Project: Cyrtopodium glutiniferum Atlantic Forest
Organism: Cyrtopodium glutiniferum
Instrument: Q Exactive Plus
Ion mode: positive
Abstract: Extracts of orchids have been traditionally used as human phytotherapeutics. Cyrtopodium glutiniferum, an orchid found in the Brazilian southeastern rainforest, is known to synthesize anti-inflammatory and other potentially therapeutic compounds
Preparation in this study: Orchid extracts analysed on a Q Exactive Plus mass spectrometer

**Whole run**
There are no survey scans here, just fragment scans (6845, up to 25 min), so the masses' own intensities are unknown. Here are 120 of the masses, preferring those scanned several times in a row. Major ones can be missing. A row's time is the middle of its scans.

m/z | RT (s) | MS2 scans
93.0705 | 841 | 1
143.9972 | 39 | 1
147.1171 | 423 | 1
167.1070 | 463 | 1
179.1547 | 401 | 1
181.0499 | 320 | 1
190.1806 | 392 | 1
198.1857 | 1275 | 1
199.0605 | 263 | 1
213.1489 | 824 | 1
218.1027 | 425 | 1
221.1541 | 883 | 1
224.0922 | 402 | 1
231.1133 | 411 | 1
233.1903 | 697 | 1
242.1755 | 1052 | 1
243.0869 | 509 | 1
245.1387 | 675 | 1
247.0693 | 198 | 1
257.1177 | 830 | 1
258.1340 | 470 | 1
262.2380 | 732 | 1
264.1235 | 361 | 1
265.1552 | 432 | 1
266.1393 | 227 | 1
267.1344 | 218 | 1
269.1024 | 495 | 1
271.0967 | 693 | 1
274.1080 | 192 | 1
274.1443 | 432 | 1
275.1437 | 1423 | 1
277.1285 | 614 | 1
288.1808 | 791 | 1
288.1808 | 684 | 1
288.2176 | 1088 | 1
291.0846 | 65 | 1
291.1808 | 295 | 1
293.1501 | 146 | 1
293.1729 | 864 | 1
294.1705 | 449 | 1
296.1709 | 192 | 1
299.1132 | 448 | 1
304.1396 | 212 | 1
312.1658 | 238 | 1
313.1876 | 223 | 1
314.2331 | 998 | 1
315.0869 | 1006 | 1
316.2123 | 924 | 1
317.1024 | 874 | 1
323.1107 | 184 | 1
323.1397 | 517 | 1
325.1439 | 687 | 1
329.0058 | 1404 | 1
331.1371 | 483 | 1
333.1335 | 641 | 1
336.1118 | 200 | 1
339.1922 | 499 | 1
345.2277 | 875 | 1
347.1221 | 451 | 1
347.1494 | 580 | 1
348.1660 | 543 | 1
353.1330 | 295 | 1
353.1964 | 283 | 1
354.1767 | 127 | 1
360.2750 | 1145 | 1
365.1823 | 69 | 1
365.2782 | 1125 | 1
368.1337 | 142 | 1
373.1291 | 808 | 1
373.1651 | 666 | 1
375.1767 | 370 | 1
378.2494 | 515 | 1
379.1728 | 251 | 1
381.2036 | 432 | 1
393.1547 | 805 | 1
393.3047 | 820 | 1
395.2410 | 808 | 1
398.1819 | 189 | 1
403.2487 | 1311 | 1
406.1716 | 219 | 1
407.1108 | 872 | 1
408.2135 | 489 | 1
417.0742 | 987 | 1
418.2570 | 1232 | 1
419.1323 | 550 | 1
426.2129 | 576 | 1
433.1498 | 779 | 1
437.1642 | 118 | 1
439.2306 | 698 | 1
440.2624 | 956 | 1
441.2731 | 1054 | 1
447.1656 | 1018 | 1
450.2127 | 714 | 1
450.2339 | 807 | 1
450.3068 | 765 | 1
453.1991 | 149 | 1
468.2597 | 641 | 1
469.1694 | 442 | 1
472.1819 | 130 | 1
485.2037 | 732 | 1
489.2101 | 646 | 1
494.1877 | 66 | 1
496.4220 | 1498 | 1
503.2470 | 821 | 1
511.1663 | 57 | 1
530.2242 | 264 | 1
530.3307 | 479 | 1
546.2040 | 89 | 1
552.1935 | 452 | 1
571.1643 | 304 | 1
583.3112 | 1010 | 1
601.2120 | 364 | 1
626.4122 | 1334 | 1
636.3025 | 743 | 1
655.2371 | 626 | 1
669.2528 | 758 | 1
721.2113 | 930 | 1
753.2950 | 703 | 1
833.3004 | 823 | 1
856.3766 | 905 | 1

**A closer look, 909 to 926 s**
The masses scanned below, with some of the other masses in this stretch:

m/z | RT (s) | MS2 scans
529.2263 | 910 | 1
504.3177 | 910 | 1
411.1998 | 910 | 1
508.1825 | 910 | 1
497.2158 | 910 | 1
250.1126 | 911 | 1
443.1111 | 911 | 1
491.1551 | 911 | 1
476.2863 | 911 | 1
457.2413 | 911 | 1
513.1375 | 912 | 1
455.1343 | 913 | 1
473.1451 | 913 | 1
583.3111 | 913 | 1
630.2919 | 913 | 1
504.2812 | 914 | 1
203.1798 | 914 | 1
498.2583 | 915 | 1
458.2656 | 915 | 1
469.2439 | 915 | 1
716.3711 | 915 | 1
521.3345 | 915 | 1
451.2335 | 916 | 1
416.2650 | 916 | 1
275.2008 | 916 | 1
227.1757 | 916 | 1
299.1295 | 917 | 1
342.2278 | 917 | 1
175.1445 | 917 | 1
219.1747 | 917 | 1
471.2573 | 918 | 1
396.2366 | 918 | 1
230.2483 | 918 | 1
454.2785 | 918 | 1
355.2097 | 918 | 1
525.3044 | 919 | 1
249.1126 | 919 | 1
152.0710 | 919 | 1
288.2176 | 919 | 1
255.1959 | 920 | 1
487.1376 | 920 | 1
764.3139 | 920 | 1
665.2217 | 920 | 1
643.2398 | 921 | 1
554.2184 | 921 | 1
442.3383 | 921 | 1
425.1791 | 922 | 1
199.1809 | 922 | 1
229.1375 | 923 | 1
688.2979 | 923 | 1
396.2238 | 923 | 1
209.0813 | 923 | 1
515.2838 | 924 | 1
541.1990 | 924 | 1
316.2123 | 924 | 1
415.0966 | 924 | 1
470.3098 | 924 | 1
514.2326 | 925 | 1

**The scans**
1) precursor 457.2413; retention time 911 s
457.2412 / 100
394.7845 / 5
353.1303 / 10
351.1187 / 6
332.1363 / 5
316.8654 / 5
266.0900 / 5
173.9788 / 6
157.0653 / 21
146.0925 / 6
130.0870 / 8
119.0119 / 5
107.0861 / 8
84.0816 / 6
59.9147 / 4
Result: Fragments with one fitting formula: 157.0653 C11H9O+, 130.0870 C6H12NO2+, 107.0861 C8H11+, 84.0816 C5H10N+. Often a marker: 84.0816 (lysine or pipecolate immonium); isomers are possible.

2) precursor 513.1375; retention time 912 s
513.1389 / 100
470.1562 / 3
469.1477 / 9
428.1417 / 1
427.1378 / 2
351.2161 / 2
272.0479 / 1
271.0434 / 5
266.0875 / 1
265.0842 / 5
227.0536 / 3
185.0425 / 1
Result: Ion C24H26NaO11+, likely [M+Na]+ of C24H26O11; structure open.
Annotated peaks: 185.0425 C6H10NaO5+; 227.0536 C8H12NaO6+; 265.0842 C15H14NaO3+; 271.0434 C9H12NaO8+; 427.1378 C21H24NaO8+ loss of C3H2O3; 513.1389 C24H26NaO11+ precursor

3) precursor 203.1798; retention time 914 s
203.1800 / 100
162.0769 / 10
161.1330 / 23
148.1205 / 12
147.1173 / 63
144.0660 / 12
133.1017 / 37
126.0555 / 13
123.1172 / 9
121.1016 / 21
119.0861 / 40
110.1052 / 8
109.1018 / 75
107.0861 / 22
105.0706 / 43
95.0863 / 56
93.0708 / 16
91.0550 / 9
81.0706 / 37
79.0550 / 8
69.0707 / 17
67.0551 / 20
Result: Ion formula C15H23+; adduct and structure open.
Annotated peaks: 67.0551 C5H7+ loss of C10H16; 69.0707 C5H9+ loss of C10H14; 79.0550 C6H7+ loss of C9H16; 81.0706 C6H9+ loss of C9H14; 91.0550 C7H7+ loss of C8H16; 93.0708 C7H9+ loss of C8H14; 95.0863 C7H11+ loss of C8H12; 105.0706 C8H9+ loss of C7H14; 107.0861 C8H11+ loss of C7H12; 109.1018 C8H13+ loss of C7H10; 119.0861 C9H11+ loss of C6H12; 121.1016 C9H13+ loss of C6H10; 123.1172 C9H15+ loss of C6H8; 133.1017 C10H13+ loss of C5H10; 147.1173 C11H15+ loss of C4H8; 161.1330 C12H17+ loss of C3H6; 203.1800 C15H23+ precursor

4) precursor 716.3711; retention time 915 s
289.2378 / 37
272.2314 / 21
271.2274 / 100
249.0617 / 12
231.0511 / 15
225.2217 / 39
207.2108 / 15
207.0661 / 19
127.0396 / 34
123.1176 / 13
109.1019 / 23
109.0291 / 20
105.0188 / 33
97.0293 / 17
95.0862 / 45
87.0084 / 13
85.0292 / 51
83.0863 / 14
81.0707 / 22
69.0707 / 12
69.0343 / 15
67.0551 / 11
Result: Ion C31H58NO17+, likely [M+NH4]+ of C31H54O17; structure open.
Annotated peaks: 67.0551 C5H7+; 69.0343 C4H5O+; 69.0707 C5H9+; 81.0707 C6H9+; 83.0863 C6H11+; 85.0292 C4H5O2+; 87.0084 C3H3O3+; 95.0862 C7H11+; 97.0293 C5H5O2+; 105.0188 C3H5O4+; 109.0291 C6H5O2+; 109.1019 C8H13+; 123.1176 C9H15+; 127.0396 C6H7O3+; 207.0661 C11H11O4+; 225.2217 C15H29O+; 231.0511 C9H11O7+; 249.0617 C9H13O8+; 271.2274 C16H31O3+

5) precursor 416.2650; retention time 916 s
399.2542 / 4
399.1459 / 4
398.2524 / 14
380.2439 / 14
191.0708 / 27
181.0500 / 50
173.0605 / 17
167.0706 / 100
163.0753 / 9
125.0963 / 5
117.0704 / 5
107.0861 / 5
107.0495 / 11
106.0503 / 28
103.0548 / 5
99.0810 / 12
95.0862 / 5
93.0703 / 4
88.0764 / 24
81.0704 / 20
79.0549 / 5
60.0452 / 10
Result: Ion C21H38NO7+, likely [M+H]+ of C21H37NO7; structure open.
Annotated peaks: 60.0452 C2H6NO+; 79.0549 C6H7+; 81.0704 C6H9+; 88.0764 C4H10NO+; 93.0703 C7H9+; 95.0862 C7H11+; 99.0810 C6H11O+; 103.0548 C8H7+; 106.0503 C3H8NO3+; 107.0495 C7H7O+; 107.0861 C8H11+; 117.0704 C9H9+; 125.0963 C8H13O+; 163.0753 C10H11O2+; 167.0706 C9H11O3+; 173.0605 C11H9O2+; 181.0500 C9H9O4+; 191.0708 C11H11O3+

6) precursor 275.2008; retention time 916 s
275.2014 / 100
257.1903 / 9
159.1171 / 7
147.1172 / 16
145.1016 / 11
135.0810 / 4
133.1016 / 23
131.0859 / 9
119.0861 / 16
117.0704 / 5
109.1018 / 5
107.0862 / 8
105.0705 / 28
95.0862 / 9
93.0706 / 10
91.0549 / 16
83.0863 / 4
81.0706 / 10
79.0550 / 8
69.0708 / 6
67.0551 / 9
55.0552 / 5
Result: Ion formula C18H27O2+; adduct and structure open. Likely class: Fatty Acyls.
Annotated peaks: 55.0552 C4H7+; 67.0551 C5H7+; 69.0708 C5H9+; 79.0550 C6H7+ loss of C12H20O2; 81.0706 C6H9+ loss of C12H18O2; 83.0863 C6H11+ loss of C12H16O2; 91.0549 C7H7+ loss of C11H20O2; 93.0706 C7H9+ loss of C11H18O2; 95.0862 C7H11+ loss of C11H16O2; 105.0705 C8H9+ loss of C10H18O2; 107.0862 C8H11+ loss of C10H16O2; 109.1018 C8H13+ loss of C10H14O2; 117.0704 C9H9+ loss of C9H18O2; 119.0861 C9H11+ loss of C9H16O2; 131.0859 C10H11+ loss of C8H16O2; 133.1016 C10H13+ loss of C8H14O2; 135.0810 C9H11O+ loss of C9H16O; 145.1016 C11H13+ loss of C7H14O2; 147.1172 C11H15+ loss of C7H12O2; 159.1171 C12H15+ loss of C6H12O2; 275.2014 C18H27O2+ precursor

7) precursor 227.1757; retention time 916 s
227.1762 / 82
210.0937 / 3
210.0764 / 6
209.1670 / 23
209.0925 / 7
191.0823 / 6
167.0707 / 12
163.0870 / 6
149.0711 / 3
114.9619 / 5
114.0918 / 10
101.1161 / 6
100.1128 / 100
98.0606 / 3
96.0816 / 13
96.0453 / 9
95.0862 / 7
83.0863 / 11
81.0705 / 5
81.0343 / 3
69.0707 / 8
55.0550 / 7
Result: Ion formula C12H23N2O2+; adduct and structure open.
Annotated peaks: 55.0550 C4H7+ loss of C8H16N2O2; 69.0707 C5H9+ loss of C7H14N2O2; 81.0705 C6H9+ loss of C6H14N2O2; 83.0863 C6H11+ loss of C6H12N2O2; 95.0862 C7H11+ loss of C5H12N2O2; 96.0453 C5H6NO+ loss of C7H17NO; 96.0816 C6H10N+ loss of C6H13NO2; 100.1128 C6H14N+ loss of C6H9NO2; 114.0918 C6H12NO+ loss of C6H11NO; 227.1762 C12H23N2O2+ precursor

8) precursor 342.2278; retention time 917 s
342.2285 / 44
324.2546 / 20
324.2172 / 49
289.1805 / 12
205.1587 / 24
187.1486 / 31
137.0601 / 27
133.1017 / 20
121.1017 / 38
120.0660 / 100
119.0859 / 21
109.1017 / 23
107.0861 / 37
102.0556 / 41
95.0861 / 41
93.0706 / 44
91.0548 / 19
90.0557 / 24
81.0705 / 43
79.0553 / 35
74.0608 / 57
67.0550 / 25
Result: Ion C18H32NO5+, likely [M+H]+ of C18H31NO5; structure open. Likely class: Carboxylic acids and derivatives.
Annotated peaks: 67.0550 C5H7+; 74.0608 C3H8NO+; 79.0553 C6H7+; 81.0705 C6H9+; 90.0557 C3H8NO2+; 91.0548 C7H7+; 93.0706 C7H9+; 95.0861 C7H11+; 102.0556 C4H8NO2+; 107.0861 C8H11+; 109.1017 C8H13+; 119.0859 C9H11+; 120.0660 C4H10NO3+; 121.1017 C9H13+; 133.1017 C10H13+; 137.0601 C8H9O2+; 187.1486 C14H19+; 289.1805 C18H25O3+ loss of 2 H2O + NH3; 342.2285 C18H32NO5+ precursor

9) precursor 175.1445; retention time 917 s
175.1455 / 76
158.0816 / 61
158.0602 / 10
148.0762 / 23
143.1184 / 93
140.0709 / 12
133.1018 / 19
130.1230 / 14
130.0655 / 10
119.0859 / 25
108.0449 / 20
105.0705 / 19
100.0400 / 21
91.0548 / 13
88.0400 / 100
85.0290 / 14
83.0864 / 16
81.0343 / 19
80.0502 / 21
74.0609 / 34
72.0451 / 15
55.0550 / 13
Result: Ion formula C8H19N2O2+; adduct and structure open.
Annotated peaks: 55.0550 C4H7+ loss of C4H12N2O2; 72.0451 C3H6NO+ loss of C5H13NO; 74.0609 C3H8NO+ loss of C5H11NO; 80.0502 C5H6N+; 81.0343 C5H5O+; 83.0864 C6H11+ loss of C2H8N2O2; 85.0290 C4H5O2+; 88.0400 C3H6NO2+ loss of C5H13N; 91.0548 C7H7+; 130.1230 C7H16NO+ loss of CH3NO; 143.1184 C7H15N2O+ loss of CH4O; 175.1455 C8H19N2O2+ precursor
Ranked candidates for C8H18N2O2 [M+H]+: methyl N-(6-aminohexyl)carbamate, COC(=O)NCCCCCCN: 0.05; NCCCCCCNC(=O)CO (in silico): 0.05; none of these: 0.90

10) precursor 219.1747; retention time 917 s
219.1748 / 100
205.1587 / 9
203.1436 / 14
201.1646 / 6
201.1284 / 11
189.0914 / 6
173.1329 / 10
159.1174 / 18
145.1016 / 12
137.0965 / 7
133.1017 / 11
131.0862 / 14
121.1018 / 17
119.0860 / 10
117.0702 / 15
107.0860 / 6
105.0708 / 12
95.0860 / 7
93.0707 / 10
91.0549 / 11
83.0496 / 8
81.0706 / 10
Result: Ion formula C15H23O+; adduct and structure open.
Annotated peaks: 81.0706 C6H9+ loss of C9H14O; 83.0496 C5H7O+ loss of C10H16; 91.0549 C7H7+ loss of C8H16O; 93.0707 C7H9+ loss of C8H14O; 95.0860 C7H11+ loss of C8H12O; 105.0708 C8H9+ loss of C7H14O; 107.0860 C8H11+ loss of C7H12O; 117.0702 C9H9+ loss of C6H14O; 119.0860 C9H11+ loss of C6H12O; 121.1018 C9H13+ loss of C6H10O; 131.0862 C10H11+ loss of C5H12O; 133.1017 C10H13+ loss of C5H10O; 137.0965 C9H13O+ loss of C6H10; 145.1016 C11H13+ loss of C4H10O; 159.1174 C12H15+ loss of C3H8O; 173.1329 C13H17+ loss of C2H6O; 201.1646 C15H21+ loss of H2O; 203.1436 C14H19O+ loss of CH4; 219.1748 C15H23O+ precursor

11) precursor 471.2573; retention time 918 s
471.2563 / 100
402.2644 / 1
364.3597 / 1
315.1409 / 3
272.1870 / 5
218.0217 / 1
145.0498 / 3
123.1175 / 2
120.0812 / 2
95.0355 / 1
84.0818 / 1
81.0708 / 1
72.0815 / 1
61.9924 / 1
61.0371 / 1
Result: Fragments with one fitting formula: 123.1175 C9H15+, 120.0812 C8H10N+, 95.0355 C3H3N4+, 81.0708 C6H9+, 72.0815 C4H10N+. Often a marker: 120.0812 (phenylalanine immonium); isomers are possible.

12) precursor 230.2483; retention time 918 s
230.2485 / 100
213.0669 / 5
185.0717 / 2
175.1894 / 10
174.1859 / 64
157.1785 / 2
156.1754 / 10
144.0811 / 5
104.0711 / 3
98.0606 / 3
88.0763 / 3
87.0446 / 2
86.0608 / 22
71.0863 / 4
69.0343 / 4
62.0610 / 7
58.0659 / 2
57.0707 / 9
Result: Ion C14H32NO+, likely [M+H]+ of C14H31NO; structure open.
Annotated peaks: 57.0707 C4H9+ loss of C10H23NO; 62.0610 C2H8NO+ loss of C12H24; 71.0863 C5H11+ loss of C9H21NO; 88.0763 C4H10NO+ loss of C10H22; 156.1754 C10H22N+ loss of C4H10O; 174.1859 C10H24NO+ loss of C4H8; 230.2485 C14H32NO+ precursor

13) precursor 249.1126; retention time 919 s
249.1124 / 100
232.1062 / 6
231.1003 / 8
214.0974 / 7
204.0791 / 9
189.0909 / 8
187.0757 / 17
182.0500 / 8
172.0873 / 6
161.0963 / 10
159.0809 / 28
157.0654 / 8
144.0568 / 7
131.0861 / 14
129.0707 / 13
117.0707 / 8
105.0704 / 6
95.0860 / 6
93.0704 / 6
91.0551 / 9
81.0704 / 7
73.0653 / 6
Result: Ion formula C14H17O4+; adduct and structure open.
Annotated peaks: 73.0653 C4H9O+ loss of C10H8O3; 81.0704 C6H9+ loss of C8H8O4; 91.0551 C7H7+ loss of C7H10O4; 93.0704 C7H9+ loss of C7H8O4; 95.0860 C7H11+ loss of C7H6O4; 105.0704 C8H9+ loss of C6H8O4; 117.0707 C9H9+ loss of C5H8O4; 129.0707 C10H9+ loss of C4H8O4; 131.0861 C10H11+ loss of C4H6O4; 144.0568 C10H8O+•; 157.0654 C11H9O+ loss of C3H8O3; 159.0809 C11H11O+ loss of C3H6O3; 161.0963 C11H13O+ loss of C3H4O3; 187.0757 C12H11O2+ loss of C2H6O2; 204.0791 C12H12O3+•; 249.1124 C14H17O4+ precursor
Ranked candidates for C14H16O4 [M+H]+: 8-(methoxymethoxy)-2,2-dimethylchromene-6-carbaldehyde, COCOc1cc(C=O)cc2c1OC(C)(C)C=C2: 0.07; COC(=O)C1(C)CCc2cc(OC)ccc2C1=O: 0.05; none of these: 0.88

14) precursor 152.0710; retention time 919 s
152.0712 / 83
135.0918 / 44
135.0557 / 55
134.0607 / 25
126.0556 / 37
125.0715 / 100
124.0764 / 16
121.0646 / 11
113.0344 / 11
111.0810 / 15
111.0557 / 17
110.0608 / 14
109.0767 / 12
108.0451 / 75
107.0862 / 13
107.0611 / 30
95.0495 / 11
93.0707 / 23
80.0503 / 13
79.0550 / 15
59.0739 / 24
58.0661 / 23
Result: Ion formula C8H10NO2+; adduct and structure open.

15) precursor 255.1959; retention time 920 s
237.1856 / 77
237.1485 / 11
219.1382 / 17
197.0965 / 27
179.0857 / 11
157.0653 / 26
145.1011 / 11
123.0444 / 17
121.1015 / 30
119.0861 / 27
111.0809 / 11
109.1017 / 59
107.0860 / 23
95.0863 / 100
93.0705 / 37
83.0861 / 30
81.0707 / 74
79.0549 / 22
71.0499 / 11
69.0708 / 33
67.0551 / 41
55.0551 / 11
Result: Ion formula C15H27O3+; adduct and structure open.
Annotated peaks: 55.0551 C4H7+; 67.0551 C5H7+ loss of C10H20O3; 69.0708 C5H9+ loss of C10H18O3; 71.0499 C4H7O+ loss of C11H20O2; 79.0549 C6H7+ loss of C9H20O3; 81.0707 C6H9+ loss of C9H18O3; 83.0861 C6H11+ loss of C9H16O3; 93.0705 C7H9+ loss of C8H18O3; 95.0863 C7H11+ loss of C8H16O3; 107.0860 C8H11+ loss of C7H16O3; 109.1017 C8H13+ loss of C7H14O3; 111.0809 C7H11O+ loss of C8H16O2; 119.0861 C9H11+; 121.1015 C9H13+ loss of C6H14O3; 123.0444 C7H7O2+; 237.1856 C15H25O2+ loss of H2O

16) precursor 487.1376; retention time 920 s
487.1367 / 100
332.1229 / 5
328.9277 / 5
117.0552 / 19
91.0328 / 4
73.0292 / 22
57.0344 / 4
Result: Ion C23H28KO9+, likely [M+K]+ of C23H28O9; structure open. Another ion of the same compound would help confirm this.
Annotated peaks: 57.0344 C3H5O+; 73.0292 C3H5O2+; 117.0552 C5H9O3+; 487.1367 C23H28KO9+ precursor

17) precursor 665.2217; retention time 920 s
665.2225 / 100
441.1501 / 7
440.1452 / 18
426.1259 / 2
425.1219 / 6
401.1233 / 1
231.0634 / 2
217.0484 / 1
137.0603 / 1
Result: Ion C33H38NaO13+, likely [M+Na]+ of C33H38O13; structure open. Likely class: Furanoid lignans.
Annotated peaks: 217.0484 C10H10NaO4+; 231.0634 C11H12NaO4+; 401.1233 C19H22NaO8+; 425.1219 C21H22NaO8+; 440.1452 C22H25NaO8+•; 665.2225 C33H38NaO13+ precursor
Ranked candidates for C33H38O13 [M+Na]+: HDPP-syringaresinol, COc1cc(C(=O)C(CO)Oc2c(OC)cc(C3OCC4C(c5cc(OC)c(O)c(OC)c5)OCC34)cc2OC)cc(OC)c1O (in silico): 0.23; none of these: 0.77

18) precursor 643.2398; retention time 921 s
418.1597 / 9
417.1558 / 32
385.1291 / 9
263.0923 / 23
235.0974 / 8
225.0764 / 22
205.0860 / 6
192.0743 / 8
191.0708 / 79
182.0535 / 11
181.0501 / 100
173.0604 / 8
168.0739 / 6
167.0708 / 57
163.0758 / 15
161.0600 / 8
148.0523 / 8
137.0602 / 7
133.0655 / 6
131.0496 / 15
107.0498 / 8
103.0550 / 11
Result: Appears at about the same time as scan 17, and together they fit one molecule, C33H38O13, as [M+Na]+ there and [M+H]+ here. That would make the ion C33H39O13+.
Annotated peaks: 103.0550 C8H7+; 107.0498 C7H7O+; 131.0496 C9H7O+; 133.0655 C9H9O+; 137.0602 C8H9O2+; 161.0600 C10H9O2+; 163.0758 C10H11O2+; 167.0708 C9H11O3+; 173.0604 C11H9O2+; 181.0501 C9H9O4+; 191.0708 C11H11O3+; 225.0764 C11H13O5+; 235.0974 C13H15O4+; 263.0923 C14H15O5+; 385.1291 C21H21O7+; 417.1558 C22H25O8+

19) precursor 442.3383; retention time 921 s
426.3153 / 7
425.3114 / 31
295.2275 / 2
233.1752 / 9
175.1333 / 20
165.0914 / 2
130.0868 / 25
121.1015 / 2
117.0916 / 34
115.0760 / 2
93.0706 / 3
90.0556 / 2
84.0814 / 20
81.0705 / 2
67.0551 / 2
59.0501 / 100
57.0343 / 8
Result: Ion formula C21H48NO8+; adduct and structure open. Likely class: Organooxygen compounds.
Annotated peaks: 57.0343 C3H5O+; 59.0501 C3H7O+; 117.0916 C6H13O2+; 175.1333 C9H19O3+; 233.1752 C12H25O4+

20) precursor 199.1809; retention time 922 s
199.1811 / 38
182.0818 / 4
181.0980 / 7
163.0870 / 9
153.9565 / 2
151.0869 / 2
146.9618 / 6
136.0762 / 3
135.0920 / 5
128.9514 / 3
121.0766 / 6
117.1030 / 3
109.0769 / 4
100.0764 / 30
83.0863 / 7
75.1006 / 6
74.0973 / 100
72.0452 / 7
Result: Ion C11H23N2O+, likely [M+H]+ of C11H22N2O; structure open. Likely class: Organic carbonic acids and derivatives.
Annotated peaks: 72.0452 C3H6NO+ loss of C8H17N; 74.0973 C4H12N+ loss of C7H11NO; 83.0863 C6H11+ loss of C5H12N2O; 100.0764 C5H10NO+ loss of C6H13N; 199.1811 C11H23N2O+ precursor
Ranked candidates for C11H22N2O [M+H]+: 3-cyclohexyl-1,1-diethylurea, CCN(CC)C(=O)NC1CCCCC1: 0.17; 3-(cyclopentylmethyl)-1,1-diethylurea, CCN(CC)C(=O)NCC1CCCC1: 0.05; none of these: 0.78

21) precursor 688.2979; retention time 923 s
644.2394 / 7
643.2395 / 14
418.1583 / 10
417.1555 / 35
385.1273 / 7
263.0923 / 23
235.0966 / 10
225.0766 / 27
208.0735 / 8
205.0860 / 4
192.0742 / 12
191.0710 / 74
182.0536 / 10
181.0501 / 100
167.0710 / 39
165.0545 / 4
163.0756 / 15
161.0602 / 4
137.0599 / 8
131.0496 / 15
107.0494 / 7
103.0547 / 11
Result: Ion C35H46NO13+, likely [M+NH4]+ of C35H42O13; structure open. Likely class: Furanoid lignans.
Annotated peaks: 103.0547 C8H7+; 107.0494 C7H7O+; 131.0496 C9H7O+; 137.0599 C8H9O2+; 161.0602 C10H9O2+; 163.0756 C10H11O2+; 167.0710 C9H11O3+; 181.0501 C9H9O4+; 191.0710 C11H11O3+; 225.0766 C11H13O5+; 263.0923 C14H15O5+; 417.1555 C22H25O8+

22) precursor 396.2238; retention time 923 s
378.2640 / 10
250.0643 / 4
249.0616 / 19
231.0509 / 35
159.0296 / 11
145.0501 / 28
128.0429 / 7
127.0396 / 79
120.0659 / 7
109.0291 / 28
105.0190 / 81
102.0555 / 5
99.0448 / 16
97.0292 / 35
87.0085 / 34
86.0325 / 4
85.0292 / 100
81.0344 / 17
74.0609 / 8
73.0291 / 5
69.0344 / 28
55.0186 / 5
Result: Ion C17H34NO9+, likely [M+NH4]+ of C17H30O9; structure open. Likely class: Fatty Acyls.
Annotated peaks: 55.0186 C3H3O+; 69.0344 C4H5O+; 73.0291 C3H5O2+; 81.0344 C5H5O+; 85.0292 C4H5O2+; 87.0085 C3H3O3+; 97.0292 C5H5O2+; 99.0448 C5H7O2+; 105.0190 C3H5O4+; 109.0291 C6H5O2+; 127.0396 C6H7O3+; 145.0501 C6H9O4+; 159.0296 C6H7O5+
Ranked candidates for C17H30O9 [M+NH4]+: CCCCCCCCOC1OC(COC(=O)CC(=O)O)C(O)C(O)C1O (in silico): 0.17; none of these: 0.83

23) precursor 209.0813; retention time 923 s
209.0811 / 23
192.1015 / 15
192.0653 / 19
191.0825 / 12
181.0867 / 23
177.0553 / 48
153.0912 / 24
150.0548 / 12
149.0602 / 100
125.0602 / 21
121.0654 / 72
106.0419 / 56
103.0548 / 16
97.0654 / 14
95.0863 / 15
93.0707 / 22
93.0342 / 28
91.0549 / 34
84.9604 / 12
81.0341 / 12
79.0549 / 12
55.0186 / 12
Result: Ion formula C11H13O4+; adduct and structure open.
Annotated peaks: 55.0186 C3H3O+ loss of C8H10O3; 79.0549 C6H7+ loss of C5H6O4; 81.0341 C5H5O+ loss of C6H8O3; 91.0549 C7H7+ loss of C4H6O4; 93.0342 C6H5O+ loss of C5H8O3; 93.0707 C7H9+ loss of C4H4O4; 95.0863 C7H11+ loss of C4H2O4; 97.0654 C6H9O+ loss of C5H4O3; 103.0548 C8H7+ loss of C3H6O4; 106.0419 C7H6O+•; 121.0654 C8H9O+ loss of C3H4O3; 125.0602 C7H9O2+ loss of C4H4O2; 149.0602 C9H9O2+ loss of C2H4O2; 153.0912 C9H13O2+ loss of C2O2; 177.0553 C10H9O3+ loss of CH4O; 181.0867 C10H13O3+ loss of CO; 209.0811 C11H13O4+ precursor

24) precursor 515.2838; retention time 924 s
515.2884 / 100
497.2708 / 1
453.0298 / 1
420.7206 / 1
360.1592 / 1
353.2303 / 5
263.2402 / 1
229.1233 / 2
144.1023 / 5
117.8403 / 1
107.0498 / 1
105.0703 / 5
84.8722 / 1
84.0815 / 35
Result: Fragments with one fitting formula: 144.1023 C7H14NO2+, 105.0703 C8H9+, 84.0815 C5H10N+. Often a marker: 84.0815 (lysine or pipecolate immonium); isomers are possible.

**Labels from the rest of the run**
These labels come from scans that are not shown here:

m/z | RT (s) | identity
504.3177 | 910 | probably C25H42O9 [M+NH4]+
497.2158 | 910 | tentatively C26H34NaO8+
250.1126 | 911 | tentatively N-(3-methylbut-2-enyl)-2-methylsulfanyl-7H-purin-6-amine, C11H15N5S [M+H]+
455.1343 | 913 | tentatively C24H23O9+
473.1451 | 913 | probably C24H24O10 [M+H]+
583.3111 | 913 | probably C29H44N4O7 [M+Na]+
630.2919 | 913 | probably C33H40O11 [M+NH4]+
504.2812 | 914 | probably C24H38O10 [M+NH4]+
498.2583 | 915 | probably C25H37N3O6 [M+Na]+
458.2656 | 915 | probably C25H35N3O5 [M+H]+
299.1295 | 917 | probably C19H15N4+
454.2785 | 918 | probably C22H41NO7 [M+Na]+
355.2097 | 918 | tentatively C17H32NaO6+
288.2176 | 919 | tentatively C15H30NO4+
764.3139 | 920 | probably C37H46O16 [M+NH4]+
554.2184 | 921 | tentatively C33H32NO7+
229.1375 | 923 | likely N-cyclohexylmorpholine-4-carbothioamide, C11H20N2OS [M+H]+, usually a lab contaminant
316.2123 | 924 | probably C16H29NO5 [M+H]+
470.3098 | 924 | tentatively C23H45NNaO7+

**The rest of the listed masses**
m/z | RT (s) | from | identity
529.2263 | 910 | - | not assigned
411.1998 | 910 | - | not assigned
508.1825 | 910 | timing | probably [M+NH4]+ of the molecule that gives 513.1375 (C24H26O11)
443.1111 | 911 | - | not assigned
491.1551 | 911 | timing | probably [M+H]+ of the molecule that gives 513.1375 (C24H26O11)
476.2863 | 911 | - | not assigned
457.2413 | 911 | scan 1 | not assigned
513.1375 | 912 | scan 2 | probably C24H26O11 [M+Na]+
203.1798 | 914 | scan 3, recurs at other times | C15H23+ (perhaps background, or a peak's tail)
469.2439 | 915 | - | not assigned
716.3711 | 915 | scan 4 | probably C31H54O17 [M+NH4]+
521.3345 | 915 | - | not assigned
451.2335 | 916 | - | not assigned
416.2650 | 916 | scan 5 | probably C21H37NO7 [M+H]+
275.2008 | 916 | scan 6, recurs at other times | C18H27O2+ (perhaps background, or a peak's tail)
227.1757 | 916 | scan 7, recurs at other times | C12H23N2O2+ (perhaps background, or a peak's tail)
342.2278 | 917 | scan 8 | probably C18H31NO5 [M+H]+
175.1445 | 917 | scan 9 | C8H19N2O2+
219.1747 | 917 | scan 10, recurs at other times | C15H23O+ (perhaps background, or a peak's tail)
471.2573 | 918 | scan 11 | not assigned
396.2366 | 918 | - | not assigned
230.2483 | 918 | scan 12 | probably C14H31NO [M+H]+
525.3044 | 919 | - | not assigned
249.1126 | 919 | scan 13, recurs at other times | C14H17O4+ (perhaps background, or a peak's tail)
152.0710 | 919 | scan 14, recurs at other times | probably C8H10NO2+ (perhaps background, or a peak's tail)
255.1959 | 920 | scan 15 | C15H27O3+
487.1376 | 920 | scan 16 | probably C23H28O9 [M+K]+
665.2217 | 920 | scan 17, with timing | probably [M+Na]+ of the molecule that gives 643.2398 (C33H38O13)
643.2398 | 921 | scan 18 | probably C33H38O13 [M+H]+
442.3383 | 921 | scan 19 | C21H48NO8+
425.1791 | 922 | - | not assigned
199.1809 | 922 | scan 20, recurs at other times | probably C11H22N2O [M+H]+ (perhaps background, or a peak's tail)
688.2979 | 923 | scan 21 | probably C35H42O13 [M+NH4]+
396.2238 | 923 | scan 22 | probably C17H30O9 [M+NH4]+
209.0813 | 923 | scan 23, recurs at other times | C11H13O4+ (perhaps background, or a peak's tail)
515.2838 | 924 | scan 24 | not assigned
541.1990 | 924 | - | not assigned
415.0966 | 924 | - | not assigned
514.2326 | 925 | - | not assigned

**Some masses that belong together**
- At 912 s, 3 masses probably come from one molecule, C24H26O11: 513.1375 [M+Na]+, 491.1551 [M+H]+ and 508.1825 [M+NH4]+.
- At 921 s, 2 masses probably come from one molecule, C33H38O13: 643.2398 [M+H]+ and 665.2217 [M+Na]+.